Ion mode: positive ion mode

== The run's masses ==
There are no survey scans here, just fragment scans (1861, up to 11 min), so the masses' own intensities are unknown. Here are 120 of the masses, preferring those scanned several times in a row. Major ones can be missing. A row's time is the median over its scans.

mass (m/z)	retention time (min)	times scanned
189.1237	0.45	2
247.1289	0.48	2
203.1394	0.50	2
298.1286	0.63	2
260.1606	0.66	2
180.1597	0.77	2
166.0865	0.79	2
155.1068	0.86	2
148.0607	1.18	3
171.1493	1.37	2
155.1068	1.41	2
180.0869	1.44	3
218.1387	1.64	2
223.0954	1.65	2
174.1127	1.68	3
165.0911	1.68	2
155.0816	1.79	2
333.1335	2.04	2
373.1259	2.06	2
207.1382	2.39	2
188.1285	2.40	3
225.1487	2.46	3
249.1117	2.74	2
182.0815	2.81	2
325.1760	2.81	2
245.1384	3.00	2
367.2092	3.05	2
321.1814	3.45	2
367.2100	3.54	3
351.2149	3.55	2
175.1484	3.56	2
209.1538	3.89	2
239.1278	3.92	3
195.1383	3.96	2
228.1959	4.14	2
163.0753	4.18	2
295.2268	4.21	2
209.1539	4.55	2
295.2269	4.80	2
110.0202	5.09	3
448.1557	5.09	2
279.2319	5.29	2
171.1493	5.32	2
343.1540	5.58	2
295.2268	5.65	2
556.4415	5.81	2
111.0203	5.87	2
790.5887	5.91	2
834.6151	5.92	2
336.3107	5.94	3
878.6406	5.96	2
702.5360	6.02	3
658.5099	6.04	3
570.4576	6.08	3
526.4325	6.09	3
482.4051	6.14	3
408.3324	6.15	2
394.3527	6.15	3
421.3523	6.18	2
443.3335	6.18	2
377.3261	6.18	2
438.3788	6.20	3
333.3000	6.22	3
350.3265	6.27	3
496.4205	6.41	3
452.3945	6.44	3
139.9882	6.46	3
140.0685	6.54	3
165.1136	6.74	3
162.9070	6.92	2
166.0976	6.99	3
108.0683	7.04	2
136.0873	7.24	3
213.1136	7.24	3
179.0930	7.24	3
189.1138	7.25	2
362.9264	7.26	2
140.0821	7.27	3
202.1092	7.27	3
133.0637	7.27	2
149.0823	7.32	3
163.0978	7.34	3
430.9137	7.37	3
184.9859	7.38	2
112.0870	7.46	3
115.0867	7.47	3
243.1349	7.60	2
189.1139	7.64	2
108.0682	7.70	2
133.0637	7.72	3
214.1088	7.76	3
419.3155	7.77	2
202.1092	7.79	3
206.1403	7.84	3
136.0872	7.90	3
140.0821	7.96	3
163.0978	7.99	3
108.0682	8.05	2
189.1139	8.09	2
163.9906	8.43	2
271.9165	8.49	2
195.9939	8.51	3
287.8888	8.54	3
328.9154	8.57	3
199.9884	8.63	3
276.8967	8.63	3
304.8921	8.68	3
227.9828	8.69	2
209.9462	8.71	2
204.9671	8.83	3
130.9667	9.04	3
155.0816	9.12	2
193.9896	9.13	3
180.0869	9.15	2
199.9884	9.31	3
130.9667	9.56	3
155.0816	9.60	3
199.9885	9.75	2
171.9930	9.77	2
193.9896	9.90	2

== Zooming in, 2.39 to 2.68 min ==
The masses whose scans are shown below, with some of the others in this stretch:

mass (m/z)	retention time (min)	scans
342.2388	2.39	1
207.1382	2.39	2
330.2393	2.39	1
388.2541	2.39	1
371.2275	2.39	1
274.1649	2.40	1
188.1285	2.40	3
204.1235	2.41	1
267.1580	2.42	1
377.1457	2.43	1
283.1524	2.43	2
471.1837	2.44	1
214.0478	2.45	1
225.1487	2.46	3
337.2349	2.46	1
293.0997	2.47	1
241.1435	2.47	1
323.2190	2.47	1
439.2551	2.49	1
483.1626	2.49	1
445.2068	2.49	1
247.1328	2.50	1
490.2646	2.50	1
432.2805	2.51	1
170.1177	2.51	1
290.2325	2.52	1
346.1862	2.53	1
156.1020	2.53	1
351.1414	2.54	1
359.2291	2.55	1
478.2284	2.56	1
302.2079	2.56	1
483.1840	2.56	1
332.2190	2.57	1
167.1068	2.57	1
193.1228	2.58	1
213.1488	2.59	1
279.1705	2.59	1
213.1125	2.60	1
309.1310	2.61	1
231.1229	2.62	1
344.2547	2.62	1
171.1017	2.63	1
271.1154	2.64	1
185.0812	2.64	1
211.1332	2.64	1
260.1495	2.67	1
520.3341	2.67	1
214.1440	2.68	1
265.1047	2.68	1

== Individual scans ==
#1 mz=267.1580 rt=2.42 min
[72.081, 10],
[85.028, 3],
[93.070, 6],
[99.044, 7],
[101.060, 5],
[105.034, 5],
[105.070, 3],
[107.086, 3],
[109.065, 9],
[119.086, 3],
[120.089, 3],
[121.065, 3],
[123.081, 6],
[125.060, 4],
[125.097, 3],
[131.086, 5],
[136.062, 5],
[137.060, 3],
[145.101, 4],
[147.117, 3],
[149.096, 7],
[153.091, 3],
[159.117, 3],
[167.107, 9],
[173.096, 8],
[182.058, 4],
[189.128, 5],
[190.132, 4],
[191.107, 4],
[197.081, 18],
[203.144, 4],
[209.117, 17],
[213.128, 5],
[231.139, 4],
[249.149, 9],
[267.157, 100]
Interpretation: Mass differences fit H2O to 249.149. By mass alone: 159.117 C12H15+, 149.096 C10H13O+, 147.117 C11H15+, 145.101 C11H13+, 136.062 C5H6N5+, 131.086 C10H11+, 125.097 C8H13O+, 125.060 C7H9O2+, 123.081 C8H11O+, 121.065 C8H9O+, 119.086 C9H11+, 109.065 C7H9O+, 107.086 C8H11+, 105.070 C8H9+, 101.060 C5H9O2+, 99.044 C5H7O2+, 93.070 C7H9+, 85.028 C4H5O2+, 72.081 C4H10N+. Possible markers: 136.062 (protonated adenine).

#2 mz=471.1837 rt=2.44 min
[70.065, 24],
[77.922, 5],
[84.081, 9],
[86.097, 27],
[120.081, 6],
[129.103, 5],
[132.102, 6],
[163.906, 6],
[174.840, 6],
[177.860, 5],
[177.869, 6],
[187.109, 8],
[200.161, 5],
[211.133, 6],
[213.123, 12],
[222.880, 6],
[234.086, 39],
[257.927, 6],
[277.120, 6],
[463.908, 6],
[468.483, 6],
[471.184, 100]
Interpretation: By mass alone: 132.102 C6H14NO2+, 129.103 C6H13N2O+, 120.081 C8H10N+, 86.097 C5H12N+, 84.081 C5H10N+, 70.065 C4H8N+. Possible markers: 120.081 (phenylalanine immonium), 86.097 (leucine or isoleucine immonium), 84.081 (lysine or pipecolate immonium).

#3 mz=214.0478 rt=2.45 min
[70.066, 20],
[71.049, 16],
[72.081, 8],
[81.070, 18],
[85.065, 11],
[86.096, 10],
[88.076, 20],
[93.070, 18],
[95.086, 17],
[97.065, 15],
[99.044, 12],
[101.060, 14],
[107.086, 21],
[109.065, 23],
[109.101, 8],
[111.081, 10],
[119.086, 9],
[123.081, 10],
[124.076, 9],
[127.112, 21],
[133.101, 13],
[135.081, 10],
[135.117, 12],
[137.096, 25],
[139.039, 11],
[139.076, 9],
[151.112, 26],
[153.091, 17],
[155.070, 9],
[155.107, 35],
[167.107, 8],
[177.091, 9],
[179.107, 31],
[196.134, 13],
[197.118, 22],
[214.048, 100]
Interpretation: The ion is C10H9NNaO3+. Another ion of the same compound would help confirm this. Much of the strong signal is not assigned to this ion.

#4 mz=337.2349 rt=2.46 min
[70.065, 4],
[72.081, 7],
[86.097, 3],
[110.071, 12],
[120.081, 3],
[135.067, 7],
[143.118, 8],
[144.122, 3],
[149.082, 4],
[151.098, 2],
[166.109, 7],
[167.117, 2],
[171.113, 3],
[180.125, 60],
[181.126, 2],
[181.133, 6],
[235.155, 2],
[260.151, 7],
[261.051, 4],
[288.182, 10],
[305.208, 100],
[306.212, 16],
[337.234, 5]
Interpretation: Tentative composition C18H34NaO4+. This spectrum alone may not be enough to confirm it.
Peaks: 337.234 C18H34NaO4+ precursor; 305.208 C17H30NaO3+ loss of CH4O

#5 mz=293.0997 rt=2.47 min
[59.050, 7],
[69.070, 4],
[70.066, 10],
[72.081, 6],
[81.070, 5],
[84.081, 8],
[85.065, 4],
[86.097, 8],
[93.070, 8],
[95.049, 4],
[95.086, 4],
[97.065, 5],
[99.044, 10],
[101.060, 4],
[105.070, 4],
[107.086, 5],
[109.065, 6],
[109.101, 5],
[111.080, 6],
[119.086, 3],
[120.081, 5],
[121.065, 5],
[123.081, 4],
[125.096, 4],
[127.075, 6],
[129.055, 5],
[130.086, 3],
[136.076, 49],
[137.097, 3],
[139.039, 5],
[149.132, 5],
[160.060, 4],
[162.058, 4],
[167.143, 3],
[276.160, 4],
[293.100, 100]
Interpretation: By mass alone: 139.039 C7H7O3+, 137.097 C9H13O+, 136.076 C8H10NO+, 130.086 C6H12NO2+, 129.055 C6H9O3+, 127.075 C7H11O2+, 125.096 C8H13O+, 123.081 C8H11O+, 121.065 C8H9O+, 120.081 C8H10N+, 119.086 C9H11+, 111.080 C7H11O+, 109.101 C8H13+, 109.065 C7H9O+, 107.086 C8H11+, 105.070 C8H9+, 101.060 C5H9O2+, 99.044 C5H7O2+, 97.065 C6H9O+, 95.086 C7H11+, 95.049 C6H7O+, 93.070 C7H9+, 86.097 C5H12N+, 85.065 C5H9O+, 84.081 C5H10N+, 81.070 C6H9+, 72.081 C4H10N+, 70.066 C4H8N+, 69.070 C5H9+, 59.050 C3H7O+. Possible markers: 136.076 (tyrosine immonium), 86.097 (leucine or isoleucine immonium), 84.081 (lysine or pipecolate immonium).

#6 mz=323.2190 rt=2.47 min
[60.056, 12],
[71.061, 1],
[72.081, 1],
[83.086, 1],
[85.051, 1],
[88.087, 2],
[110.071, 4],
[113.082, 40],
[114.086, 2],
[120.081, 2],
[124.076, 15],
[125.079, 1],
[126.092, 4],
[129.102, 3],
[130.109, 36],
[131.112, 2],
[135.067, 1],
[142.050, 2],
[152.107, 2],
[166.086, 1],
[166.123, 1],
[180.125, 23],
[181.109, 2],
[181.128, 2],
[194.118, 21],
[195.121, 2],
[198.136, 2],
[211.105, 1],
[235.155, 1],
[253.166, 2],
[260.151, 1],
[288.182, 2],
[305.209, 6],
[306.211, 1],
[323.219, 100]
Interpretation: Mass differences fit H2O to 305.209. Ranked ion formulas (unconfirmed): C15H27N6O2+ 0.82. Top candidate: [M+H]+ of C15H26N6O2. Assuming C15H27N6O2+: fragment formulas: 305.209 C15H25N6O+, 253.166 C12H21N4O2+, 198.136 C8H16N5O+, 194.118 C11H16NO2+, 181.109 C8H13N4O+, 180.125 C8H14N5+, 152.107 C9H14NO+, 129.102 C6H13N2O+, 126.092 C7H12NO+, 124.076 C7H10NO+, 120.081 C8H10N+, 113.082 C4H9N4+, 110.071 C5H8N3+, 88.087 C3H10N3+.

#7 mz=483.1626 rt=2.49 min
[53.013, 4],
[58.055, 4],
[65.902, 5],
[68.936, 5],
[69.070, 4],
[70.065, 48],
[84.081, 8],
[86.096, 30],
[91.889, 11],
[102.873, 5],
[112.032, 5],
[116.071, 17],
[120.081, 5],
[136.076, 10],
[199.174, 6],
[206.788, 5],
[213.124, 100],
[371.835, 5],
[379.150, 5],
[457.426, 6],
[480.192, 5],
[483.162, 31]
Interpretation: By mass alone: 136.076 C8H10NO+, 116.071 C5H10NO2+, 86.096 C5H12N+, 84.081 C5H10N+, 70.065 C4H8N+. Possible markers: 86.096 (leucine or isoleucine immonium), 70.065 (proline immonium).

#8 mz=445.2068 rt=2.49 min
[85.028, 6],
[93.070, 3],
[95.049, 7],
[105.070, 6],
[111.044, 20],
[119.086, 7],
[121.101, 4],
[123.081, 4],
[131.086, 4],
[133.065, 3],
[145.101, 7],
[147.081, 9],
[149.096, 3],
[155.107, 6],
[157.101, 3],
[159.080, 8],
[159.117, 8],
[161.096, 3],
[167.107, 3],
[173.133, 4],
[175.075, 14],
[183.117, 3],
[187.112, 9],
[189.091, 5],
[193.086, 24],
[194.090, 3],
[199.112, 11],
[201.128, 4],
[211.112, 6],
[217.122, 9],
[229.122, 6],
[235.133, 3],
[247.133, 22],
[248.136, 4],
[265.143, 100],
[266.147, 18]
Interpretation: [M+H]+ of C21H32O10; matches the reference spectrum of CC(C=CC1(O)C2(C)COC1(C)CC(OC1OC(CO)C(O)C(O)C1O)C2)=CC(=O)O. Stereochemistry is not determined. (Lipids and lipid-like molecules / Prenol lipids).
Peaks: 265.143 C15H21O4+ loss of C6H12O6; 247.133 C15H19O3+ loss of C6H14O7; 229.122 C15H17O2+; 217.122 C14H17O2+; 211.112 C15H15O+; 201.128 C14H17O+; 199.112 C14H15O+; 193.086 C11H13O3+; 189.091 C12H13O2+; 187.112 C13H15O+; 183.117 C14H15+; 175.075 C11H11O2+; 173.133 C13H17+; 161.096 C11H13O+; 159.117 C12H15+; 159.080 C11H11O+; 157.101 C12H13+; 147.081 C10H11O+; 145.101 C11H13+; 133.065 C9H9O+; 131.086 C10H11+; 123.081 C8H11O+; 121.101 C9H13+; 119.086 C9H11+; 111.044 C6H7O2+; 105.070 C8H9+; 95.049 C6H7O+; 85.028 C4H5O2+

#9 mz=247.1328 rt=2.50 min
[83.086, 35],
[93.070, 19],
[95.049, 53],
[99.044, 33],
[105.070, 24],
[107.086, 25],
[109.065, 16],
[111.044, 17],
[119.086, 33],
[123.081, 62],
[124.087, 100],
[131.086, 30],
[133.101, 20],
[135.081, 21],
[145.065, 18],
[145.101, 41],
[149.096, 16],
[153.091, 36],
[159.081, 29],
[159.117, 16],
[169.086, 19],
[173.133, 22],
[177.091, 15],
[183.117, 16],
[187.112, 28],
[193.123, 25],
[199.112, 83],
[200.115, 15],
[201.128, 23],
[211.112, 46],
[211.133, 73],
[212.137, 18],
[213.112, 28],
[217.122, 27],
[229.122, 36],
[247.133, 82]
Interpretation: The ion is C15H19O3+.
Peaks: 247.133 C15H19O3+ precursor; 229.122 C15H17O2+ loss of H2O; 217.122 C14H17O2+ loss of CH2O; 211.112 C15H15O+ loss of 2 H2O; 201.128 C14H17O+ loss of CH2O2; 199.112 C14H15O+ loss of CH4O2; 193.123 C12H17O2+ loss of C3H2O; 187.112 C13H15O+ loss of C2H4O2; 183.117 C14H15+ loss of CH2O2 + H2O; 177.091 C11H13O2+ loss of C4H6O; 173.133 C13H17+ loss of C2H2O3; 169.086 C9H13O3+ loss of C6H6; 159.117 C12H15+ loss of C3H4O3; 159.081 C11H11O+ loss of C4H8O2; 153.091 C9H13O2+ loss of C6H6O; 149.096 C10H13O+ loss of C5H6O2; 145.101 C11H13+ loss of C4H6O3; 145.065 C10H9O+ loss of C5H10O2; 135.081 C9H11O+ loss of C6H8O2; 133.101 C10H13+ loss of C5H6O3; 131.086 C10H11+ loss of C5H8O3; 123.081 C8H11O+ loss of C7H8O2; 119.086 C9H11+ loss of C6H8O3; 111.044 C6H7O2+ loss of C9H12O; 109.065 C7H9O+ loss of C8H10O2; 107.086 C8H11+ loss of C7H8O3; 105.070 C8H9+ loss of C7H10O3; 99.044 C5H7O2+ loss of C10H12O; 95.049 C6H7O+ loss of C9H12O2; 93.070 C7H9+ loss of C8H10O3; 83.086 C6H11+ loss of C9H8O3

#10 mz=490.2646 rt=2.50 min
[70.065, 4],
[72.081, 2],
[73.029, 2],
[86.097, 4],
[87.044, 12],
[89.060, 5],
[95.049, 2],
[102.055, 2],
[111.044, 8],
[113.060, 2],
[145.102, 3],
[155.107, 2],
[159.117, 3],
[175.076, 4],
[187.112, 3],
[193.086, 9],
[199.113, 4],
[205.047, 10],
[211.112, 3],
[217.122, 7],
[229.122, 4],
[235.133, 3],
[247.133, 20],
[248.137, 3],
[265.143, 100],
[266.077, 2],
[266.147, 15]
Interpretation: Ion C23H40NO10+, likely [M+NH4]+ of C23H36O10; structure open.
Peaks: 265.143 C15H21O4+; 247.133 C15H19O3+; 217.122 C14H17O2+; 193.086 C11H13O3+; 175.076 C11H11O2+; 111.044 C6H7O2+; 89.060 C4H9O2+; 87.044 C4H7O2+

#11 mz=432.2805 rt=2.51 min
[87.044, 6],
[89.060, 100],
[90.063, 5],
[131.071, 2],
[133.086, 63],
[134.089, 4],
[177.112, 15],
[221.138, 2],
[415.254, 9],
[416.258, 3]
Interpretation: [M+NH4]+ of C18H38O10, probably Nonaethylene glycol, OCCOCCOCCOCCOCCOCCOCCOCCOCCO. Class: Organooxygen compounds.
Structure candidates for C18H38O10 [M+NH4]+, most likely first: Nonaethylene glycol, OCCOCCOCCOCCOCCOCCOCCOCCOCCO 0.88; not listed 0.12
Peaks: 415.254 C18H39O10+ loss of NH3; 177.112 C8H17O4+ (*CCOCCOCCOCCO); 133.086 C6H13O3+ (*CCOCCOCCO); 89.060 C4H9O2+ (*CCOCCO); 87.044 C4H7O2+

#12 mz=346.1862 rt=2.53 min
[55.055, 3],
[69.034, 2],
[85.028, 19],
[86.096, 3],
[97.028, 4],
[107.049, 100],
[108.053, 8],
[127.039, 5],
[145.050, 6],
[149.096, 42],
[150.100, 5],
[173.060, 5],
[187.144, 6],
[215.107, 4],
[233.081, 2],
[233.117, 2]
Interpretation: Tentatively Rhododendrin, CC(CCc1ccc(O)cc1)OC1OC(CO)C(O)C(O)C1O or a related isomer (C16H24O7, [M+NH4]+). Class: Fatty Acyls.
Peaks: 173.060 C11H9O2+; 149.096 C10H13O+ loss of C6H15NO6; 145.050 C6H9O4+; 127.039 C6H7O3+; 107.049 C7H7O+; 85.028 C4H5O2+

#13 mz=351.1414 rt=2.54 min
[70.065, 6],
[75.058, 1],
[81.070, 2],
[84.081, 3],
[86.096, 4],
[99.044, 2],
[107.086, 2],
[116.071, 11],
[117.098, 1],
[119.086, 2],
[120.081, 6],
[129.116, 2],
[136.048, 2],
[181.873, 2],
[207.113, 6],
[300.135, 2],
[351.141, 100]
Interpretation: Appears at about the same time as scan 12, and together they fit one molecule, C16H24O7, as [M+NH4]+ there and [M+Na]+ here. Without that clue: By mass alone: 120.081 C8H10N+, 119.086 C9H11+, 116.071 C5H10NO2+, 107.086 C8H11+, 99.044 C5H7O2+, 86.096 C5H12N+, 84.081 C5H10N+, 81.070 C6H9+, 70.065 C4H8N+. Possible markers: 120.081 (phenylalanine immonium), 86.096 (leucine or isoleucine immonium), 84.081 (lysine or pipecolate immonium).

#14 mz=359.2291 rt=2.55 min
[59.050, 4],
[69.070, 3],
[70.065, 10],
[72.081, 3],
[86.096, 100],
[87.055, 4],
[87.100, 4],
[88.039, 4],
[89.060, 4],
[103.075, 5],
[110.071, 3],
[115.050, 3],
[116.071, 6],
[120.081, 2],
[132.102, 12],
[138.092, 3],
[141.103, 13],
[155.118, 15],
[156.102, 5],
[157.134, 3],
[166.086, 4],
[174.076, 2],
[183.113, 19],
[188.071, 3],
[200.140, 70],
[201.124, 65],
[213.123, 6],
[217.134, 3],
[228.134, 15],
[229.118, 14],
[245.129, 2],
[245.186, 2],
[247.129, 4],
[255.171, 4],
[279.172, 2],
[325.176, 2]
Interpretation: Tentatively Asn-Leu-Ile, CCC(C)C(NC(=O)C(CC(C)C)NC(=O)C(N)CC(N)=O)C(=O)O or a related isomer (C16H30N4O5, [M+H]+). Class: Polypeptides.
Peaks: 229.118 C10H17N2O4+ loss of C6H14N2O; 228.134 C10H18N3O3+ loss of C6H13NO2; 213.123 C10H17N2O3+ loss of C6H14N2O2; 201.124 C9H17N2O3+ loss of C7H14N2O2; 200.140 C9H18N3O2+ loss of C7H13NO3; 183.113 C9H15N2O2+ loss of C7H16N2O3; 156.102 C8H14NO2+; 155.118 C8H15N2O+; 141.103 C7H13N2O+; 132.102 C6H14NO2+; 116.071 C5H10NO2+; 103.075 C5H11O2+; 88.039 C3H6NO2+; 87.055 C3H7N2O+; 86.096 C5H12N+; 70.065 C4H8N+; 59.050 C3H7O+

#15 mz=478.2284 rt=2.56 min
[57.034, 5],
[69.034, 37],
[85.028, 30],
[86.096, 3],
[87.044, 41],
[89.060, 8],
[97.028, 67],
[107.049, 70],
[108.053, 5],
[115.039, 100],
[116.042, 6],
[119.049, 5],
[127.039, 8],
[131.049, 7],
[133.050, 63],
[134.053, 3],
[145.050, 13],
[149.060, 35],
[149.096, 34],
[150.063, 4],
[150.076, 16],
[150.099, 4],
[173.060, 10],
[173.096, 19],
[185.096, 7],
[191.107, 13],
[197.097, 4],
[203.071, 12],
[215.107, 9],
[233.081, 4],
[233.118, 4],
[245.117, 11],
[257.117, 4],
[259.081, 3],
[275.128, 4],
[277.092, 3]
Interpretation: [M+NH4]+ of C21H32O11; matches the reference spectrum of CC(CCc1ccc(O)cc1)OC1OC(COC2OCC(O)(CO)C2O)C(O)C(O)C1O. Stereochemistry is not determined. Class: Fatty Acyls.
Peaks: 245.117 C15H17O3+; 233.118 C14H17O3+; 233.081 C13H13O4+; 215.107 C14H15O2+; 203.071 C12H11O3+; 197.097 C14H13O+; 191.107 C12H15O2+; 185.096 C13H13O+; 173.096 C12H13O+; 173.060 C11H9O2+; 150.076 C5H12NO4+; 149.096 C10H13O+; 149.060 C9H9O2+; 145.050 C6H9O4+; 133.050 C5H9O4+; 131.049 C9H7O+; 127.039 C6H7O3+; 119.049 C8H7O+; 115.039 C5H7O3+; 107.049 C7H7O+; 97.028 C5H5O2+; 87.044 C4H7O2+; 85.028 C4H5O2+; 69.034 C4H5O+; 57.034 C3H5O+

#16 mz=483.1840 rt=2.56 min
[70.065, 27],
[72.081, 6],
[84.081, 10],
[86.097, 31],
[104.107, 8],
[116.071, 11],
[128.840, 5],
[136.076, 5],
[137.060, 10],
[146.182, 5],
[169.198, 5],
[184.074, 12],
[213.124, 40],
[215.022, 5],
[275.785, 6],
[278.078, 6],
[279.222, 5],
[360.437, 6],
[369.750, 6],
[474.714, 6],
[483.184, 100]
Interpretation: Elutes with scan 15, and the two masses fit one molecule, C21H32O11, as [M+NH4]+ there and [M+Na]+ here. From this scan alone: By mass alone: 137.060 C8H9O2+, 136.076 C8H10NO+, 116.071 C5H10NO2+, 104.107 C5H14NO+, 86.097 C5H12N+, 84.081 C5H10N+, 72.081 C4H10N+, 70.065 C4H8N+. Possible markers: 104.107 (choline), 84.081 (lysine or pipecolate immonium), 70.065 (proline immonium).

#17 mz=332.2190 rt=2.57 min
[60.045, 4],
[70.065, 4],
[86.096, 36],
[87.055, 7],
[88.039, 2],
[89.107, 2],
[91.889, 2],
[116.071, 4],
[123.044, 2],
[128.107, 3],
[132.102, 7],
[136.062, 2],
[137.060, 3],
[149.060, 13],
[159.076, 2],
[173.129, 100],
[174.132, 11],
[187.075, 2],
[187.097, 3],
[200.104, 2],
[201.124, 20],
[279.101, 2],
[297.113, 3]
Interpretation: Ion C15H30N3O5+, likely [M+H]+ of C15H29N3O5; structure open. Class: Carboxylic acids and derivatives.
Structure candidates for C15H29N3O5 [M+H]+, most likely first: Ser-Ile-Ile, CCC(C)C(NC(=O)C(NC(=O)C(N)CO)C(C)CC)C(=O)O 0.16; Ser-Ile-Leu, CCC(C)C(NC(=O)C(N)CO)C(=O)NC(CC(C)C)C(=O)O 0.10; Ser-Leu-Leu, CC(C)CC(NC(=O)C(CC(C)C)NC(=O)C(N)CO)C(=O)O 0.04; Ser-Leu-Ile, CCC(C)C(NC(=O)C(CC(C)C)NC(=O)C(N)CO)C(=O)O 0.04; not listed 0.66
Peaks: 201.124 C9H17N2O3+ loss of C6H13NO2; 173.129 C8H17N2O2+ loss of C7H13NO3; 149.060 C9H9O2+; 132.102 C6H14NO2+; 116.071 C5H10NO2+; 87.055 C3H7N2O+; 86.096 C5H12N+

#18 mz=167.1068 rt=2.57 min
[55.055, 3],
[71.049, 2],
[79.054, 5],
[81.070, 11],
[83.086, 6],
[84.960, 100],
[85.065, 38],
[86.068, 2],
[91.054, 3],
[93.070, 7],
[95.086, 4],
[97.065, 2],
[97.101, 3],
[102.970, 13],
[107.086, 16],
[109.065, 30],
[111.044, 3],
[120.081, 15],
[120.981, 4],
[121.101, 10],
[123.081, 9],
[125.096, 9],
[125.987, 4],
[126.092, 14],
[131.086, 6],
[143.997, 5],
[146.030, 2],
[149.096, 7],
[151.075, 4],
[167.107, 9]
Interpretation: Mass differences fit CH2O2 to 121.101, C2H4O2 to 107.086. By mass alone: 149.096 C10H13O+, 126.092 C7H12NO+, 125.096 C8H13O+, 123.081 C8H11O+, 121.101 C9H13+, 120.081 C8H10N+, 109.065 C7H9O+, 107.086 C8H11+, 93.070 C7H9+, 85.065 C5H9O+, 83.086 C6H11+, 81.070 C6H9+. Possible markers: 120.081 (phenylalanine immonium).

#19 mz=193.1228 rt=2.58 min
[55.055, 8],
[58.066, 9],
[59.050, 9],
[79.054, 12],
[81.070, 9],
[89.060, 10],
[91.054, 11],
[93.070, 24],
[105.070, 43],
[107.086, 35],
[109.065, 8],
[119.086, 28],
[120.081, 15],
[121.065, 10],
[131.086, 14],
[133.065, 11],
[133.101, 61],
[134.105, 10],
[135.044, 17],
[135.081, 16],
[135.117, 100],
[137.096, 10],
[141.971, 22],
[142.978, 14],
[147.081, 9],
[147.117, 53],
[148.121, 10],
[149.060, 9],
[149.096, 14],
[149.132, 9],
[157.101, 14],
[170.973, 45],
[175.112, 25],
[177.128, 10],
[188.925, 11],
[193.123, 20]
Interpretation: Mass differences fit H2O to 175.112, 2 H2O to 157.101, CH2O2 to 147.117, C2H4O2 to 133.101. Ranked ion formulas (unconfirmed): C12H17O2+ 0.81. Assuming C12H17O2+: assigned product ions: 175.112 C12H15O+, 157.101 C12H13+, 149.132 C11H17+, 149.096 C10H13O+, 149.060 C9H9O2+, 147.117 C11H15+, 147.081 C10H11O+, 137.096 C9H13O+, 135.117 C10H15+, 135.081 C9H11O+, 135.044 C8H7O2+, 133.101 C10H13+, 133.065 C9H9O+, 131.086 C10H11+, 121.065 C8H9O+, 119.086 C9H11+, 109.065 C7H9O+, 107.086 C8H11+, 105.070 C8H9+, 93.070 C7H9+, 91.054 C7H7+, 81.070 C6H9+, 79.054 C6H7+, 59.050 C3H7O+, 55.055 C4H7+.

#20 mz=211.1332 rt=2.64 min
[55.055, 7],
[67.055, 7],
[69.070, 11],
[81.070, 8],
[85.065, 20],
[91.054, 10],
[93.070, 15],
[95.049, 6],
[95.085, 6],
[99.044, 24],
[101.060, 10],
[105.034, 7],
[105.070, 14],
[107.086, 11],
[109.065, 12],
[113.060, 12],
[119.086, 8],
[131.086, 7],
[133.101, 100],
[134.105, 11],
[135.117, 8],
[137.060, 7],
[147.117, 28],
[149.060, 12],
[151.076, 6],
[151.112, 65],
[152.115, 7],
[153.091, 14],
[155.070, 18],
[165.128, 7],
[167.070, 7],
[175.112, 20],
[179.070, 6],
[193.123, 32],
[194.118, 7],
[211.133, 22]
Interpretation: Formula C12H18O3, ion [M+H]+. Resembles Jasmonic acid (CCC=CCC1C(=O)CCC1CC(=O)O) but not peak for peak; possibly an isomer. Class: Lipids and lipid-like molecules / Fatty Acyls.
Peaks: 211.133 C12H19O3+ precursor; 193.123 C12H17O2+ loss of H2O; 175.112 C12H15O+ loss of 2 H2O; 165.128 C11H17O+ loss of CH2O2; 155.070 C8H11O3+ loss of C4H8; 151.112 C10H15O+ loss of C2H4O2; 151.076 C9H11O2+ loss of C3H8O; 147.117 C11H15+ loss of CH2O2 + H2O; 137.060 C8H9O2+ loss of C4H10O; 133.101 C10H13+ loss of C2H6O3; 131.086 C10H11+; 119.086 C9H11+ loss of C3H8O3; 113.060 C6H9O2+ loss of C6H10O; 109.065 C7H9O+ loss of C5H10O2; 107.086 C8H11+ loss of C4H8O3; 105.070 C8H9+ loss of C4H10O3; 95.085 C7H11+ loss of C5H8O3; 95.049 C6H7O+ loss of C6H12O2; 93.070 C7H9+ loss of C5H10O3; 91.054 C7H7+ loss of C5H12O3; 85.065 C5H9O+ loss of C7H10O2; 81.070 C6H9+ loss of C6H10O3; 69.070 C5H9+ loss of C7H10O3; 67.055 C5H7+ loss of C7H12O3; 55.055 C4H7+ loss of C8H12O3

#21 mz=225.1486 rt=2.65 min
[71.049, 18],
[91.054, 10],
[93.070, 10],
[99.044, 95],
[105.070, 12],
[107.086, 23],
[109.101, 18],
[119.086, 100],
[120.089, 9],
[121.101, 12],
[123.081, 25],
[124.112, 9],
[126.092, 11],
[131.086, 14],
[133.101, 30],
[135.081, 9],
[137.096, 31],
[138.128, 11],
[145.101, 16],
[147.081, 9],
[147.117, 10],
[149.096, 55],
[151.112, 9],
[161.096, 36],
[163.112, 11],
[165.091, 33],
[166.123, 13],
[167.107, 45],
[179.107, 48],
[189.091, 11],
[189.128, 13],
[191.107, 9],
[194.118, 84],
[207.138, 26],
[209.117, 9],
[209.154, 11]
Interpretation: Ion C13H21O3+, likely [M+H]+ of C13H20O3; structure open.
Peaks: 209.117 C12H17O3+ loss of CH4; 207.138 C13H19O2+ loss of H2O; 191.107 C12H15O2+; 189.128 C13H17O+ loss of 2 H2O; 179.107 C11H15O2+ loss of C2H6O; 167.107 C10H15O2+ loss of C3H6O; 165.091 C10H13O2+ loss of C3H8O; 163.112 C11H15O+ loss of C2H6O2; 161.096 C11H13O+; 151.112 C10H15O+ loss of C3H6O2; 149.096 C10H13O+ loss of C3H8O2; 147.117 C11H15+ loss of C2H6O3; 147.081 C10H11O+; 145.101 C11H13+; 137.096 C9H13O+ loss of C4H8O2; 135.081 C9H11O+ loss of C4H10O2; 133.101 C10H13+ loss of C3H8O3; 131.086 C10H11+; 123.081 C8H11O+ loss of C5H10O2; 121.101 C9H13+ loss of C4H8O3; 119.086 C9H11+ loss of C4H10O3; 109.101 C8H13+ loss of C5H8O3; 107.086 C8H11+ loss of C5H10O3; 105.070 C8H9+ loss of C5H12O3; 99.044 C5H7O2+ loss of C8H14O; 93.070 C7H9+ loss of C6H12O3; 91.054 C7H7+ loss of C6H14O3; 71.049 C4H7O+ loss of C9H14O2

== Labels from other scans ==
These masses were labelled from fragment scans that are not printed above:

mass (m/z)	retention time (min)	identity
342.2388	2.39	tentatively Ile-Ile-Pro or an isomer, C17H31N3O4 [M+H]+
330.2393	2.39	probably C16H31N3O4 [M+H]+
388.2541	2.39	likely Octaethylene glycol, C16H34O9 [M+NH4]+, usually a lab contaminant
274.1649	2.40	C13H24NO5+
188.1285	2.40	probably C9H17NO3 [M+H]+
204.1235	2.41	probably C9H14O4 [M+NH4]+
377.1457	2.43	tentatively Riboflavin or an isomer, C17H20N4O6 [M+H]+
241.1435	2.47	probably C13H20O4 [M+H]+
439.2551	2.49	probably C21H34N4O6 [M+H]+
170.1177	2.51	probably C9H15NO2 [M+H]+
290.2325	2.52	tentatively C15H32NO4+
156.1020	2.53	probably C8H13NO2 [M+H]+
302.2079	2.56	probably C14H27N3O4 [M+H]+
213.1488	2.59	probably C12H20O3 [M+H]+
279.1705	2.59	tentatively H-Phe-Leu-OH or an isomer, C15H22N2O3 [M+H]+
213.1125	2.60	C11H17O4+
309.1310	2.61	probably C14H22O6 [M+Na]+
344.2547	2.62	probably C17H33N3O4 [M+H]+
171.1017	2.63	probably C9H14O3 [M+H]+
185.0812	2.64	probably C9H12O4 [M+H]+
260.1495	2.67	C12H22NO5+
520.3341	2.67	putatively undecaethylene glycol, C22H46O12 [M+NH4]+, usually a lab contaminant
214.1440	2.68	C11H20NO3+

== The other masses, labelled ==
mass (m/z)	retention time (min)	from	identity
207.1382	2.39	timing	probably [M+H-H2O]+ of the molecule that gives 225.1487 (C13H20O3)
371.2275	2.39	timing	probably [M+H]+ of the molecule that gives 388.2541 (likely Octaethylene glycol), usually a lab contaminant
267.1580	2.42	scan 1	unassigned
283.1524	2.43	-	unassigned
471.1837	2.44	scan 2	unassigned
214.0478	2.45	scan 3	probably C10H9NNaO3+ (the spectrum may be mixed)
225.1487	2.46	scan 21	probably C13H20O3 [M+H]+
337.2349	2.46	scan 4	tentatively C18H34NaO4+
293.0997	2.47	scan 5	unassigned
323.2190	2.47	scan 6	unassigned
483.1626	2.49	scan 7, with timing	probably [M+K]+ of the molecule that gives 445.2068 (C21H32O10)
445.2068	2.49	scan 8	putatively CC(C=CC1(O)C2(C)COC1(C)CC(OC1OC(CO)C(O)C(O)C1O)C2)=CC(=O)O or an isomer, C21H32O10 [M+H]+
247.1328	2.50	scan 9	C15H19O3+
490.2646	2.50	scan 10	probably C23H36O10 [M+NH4]+
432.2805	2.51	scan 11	likely Nonaethylene glycol, C18H38O10 [M+NH4]+, usually a lab contaminant
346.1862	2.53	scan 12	tentatively Rhododendrin or an isomer, C16H24O7 [M+NH4]+
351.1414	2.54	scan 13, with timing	probably [M+Na]+ of the molecule that gives 346.1862 (tentatively Rhododendrin or an isomer)
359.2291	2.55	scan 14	tentatively Asn-Leu-Ile or an isomer, C16H30N4O5 [M+H]+
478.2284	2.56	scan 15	putatively CC(CCc1ccc(O)cc1)OC1OC(COC2OCC(O)(CO)C2O)C(O)C(O)C1O or an isomer, C21H32O11 [M+NH4]+
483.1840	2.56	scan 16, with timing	probably [M+Na]+ of the molecule that gives 478.2284 (C21H32O11)
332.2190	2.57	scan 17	probably C15H29N3O5 [M+H]+
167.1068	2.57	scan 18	unassigned
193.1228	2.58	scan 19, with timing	probably [M+H-H2O]+ of the molecule that gives 211.1332 (tentatively Jasmonic acid or an isomer)
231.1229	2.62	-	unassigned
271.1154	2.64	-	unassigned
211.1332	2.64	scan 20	tentatively Jasmonic acid or an isomer, C12H18O3 [M+H]+
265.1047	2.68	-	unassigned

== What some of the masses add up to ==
- At 2.39 min, 2 masses probably come from one molecule, likely Octaethylene glycol (C16H34O9), usually a lab contaminant: 388.2541 [M+NH4]+ and 371.2275 [M+H]+.
- At 2.46 min, 2 masses probably come from one molecule, C13H20O3: 225.1487 [M+H]+ and 207.1382 [M+H-H2O]+.
- At 2.49 min, 2 masses probably come from one molecule, putatively CC(C=CC1(O)C2(C)COC1(C)CC(OC1OC(CO)C(O)C(O)C1O)C2)=CC(=O)O or an isomer (C21H32O10): 445.2068 [M+H]+ and 483.1626 [M+K]+.
- At 2.53 min, 2 masses probably come from one molecule, tentatively Rhododendrin or an isomer (C16H24O7): 346.1862 [M+NH4]+ and 351.1414 [M+Na]+.
- At 2.56 min, 2 masses probably come from one molecule, putatively CC(CCc1ccc(O)cc1)OC1OC(COC2OCC(O)(CO)C2O)C(O)C(O)C1O or an isomer (C21H32O11): 478.2284 [M+NH4]+ and 483.1840 [M+Na]+.
- At 2.64 min, 2 masses probably come from one molecule, tentatively Jasmonic acid or an isomer (C12H18O3): 211.1332 [M+H]+ and 193.1228 [M+H-H2O]+.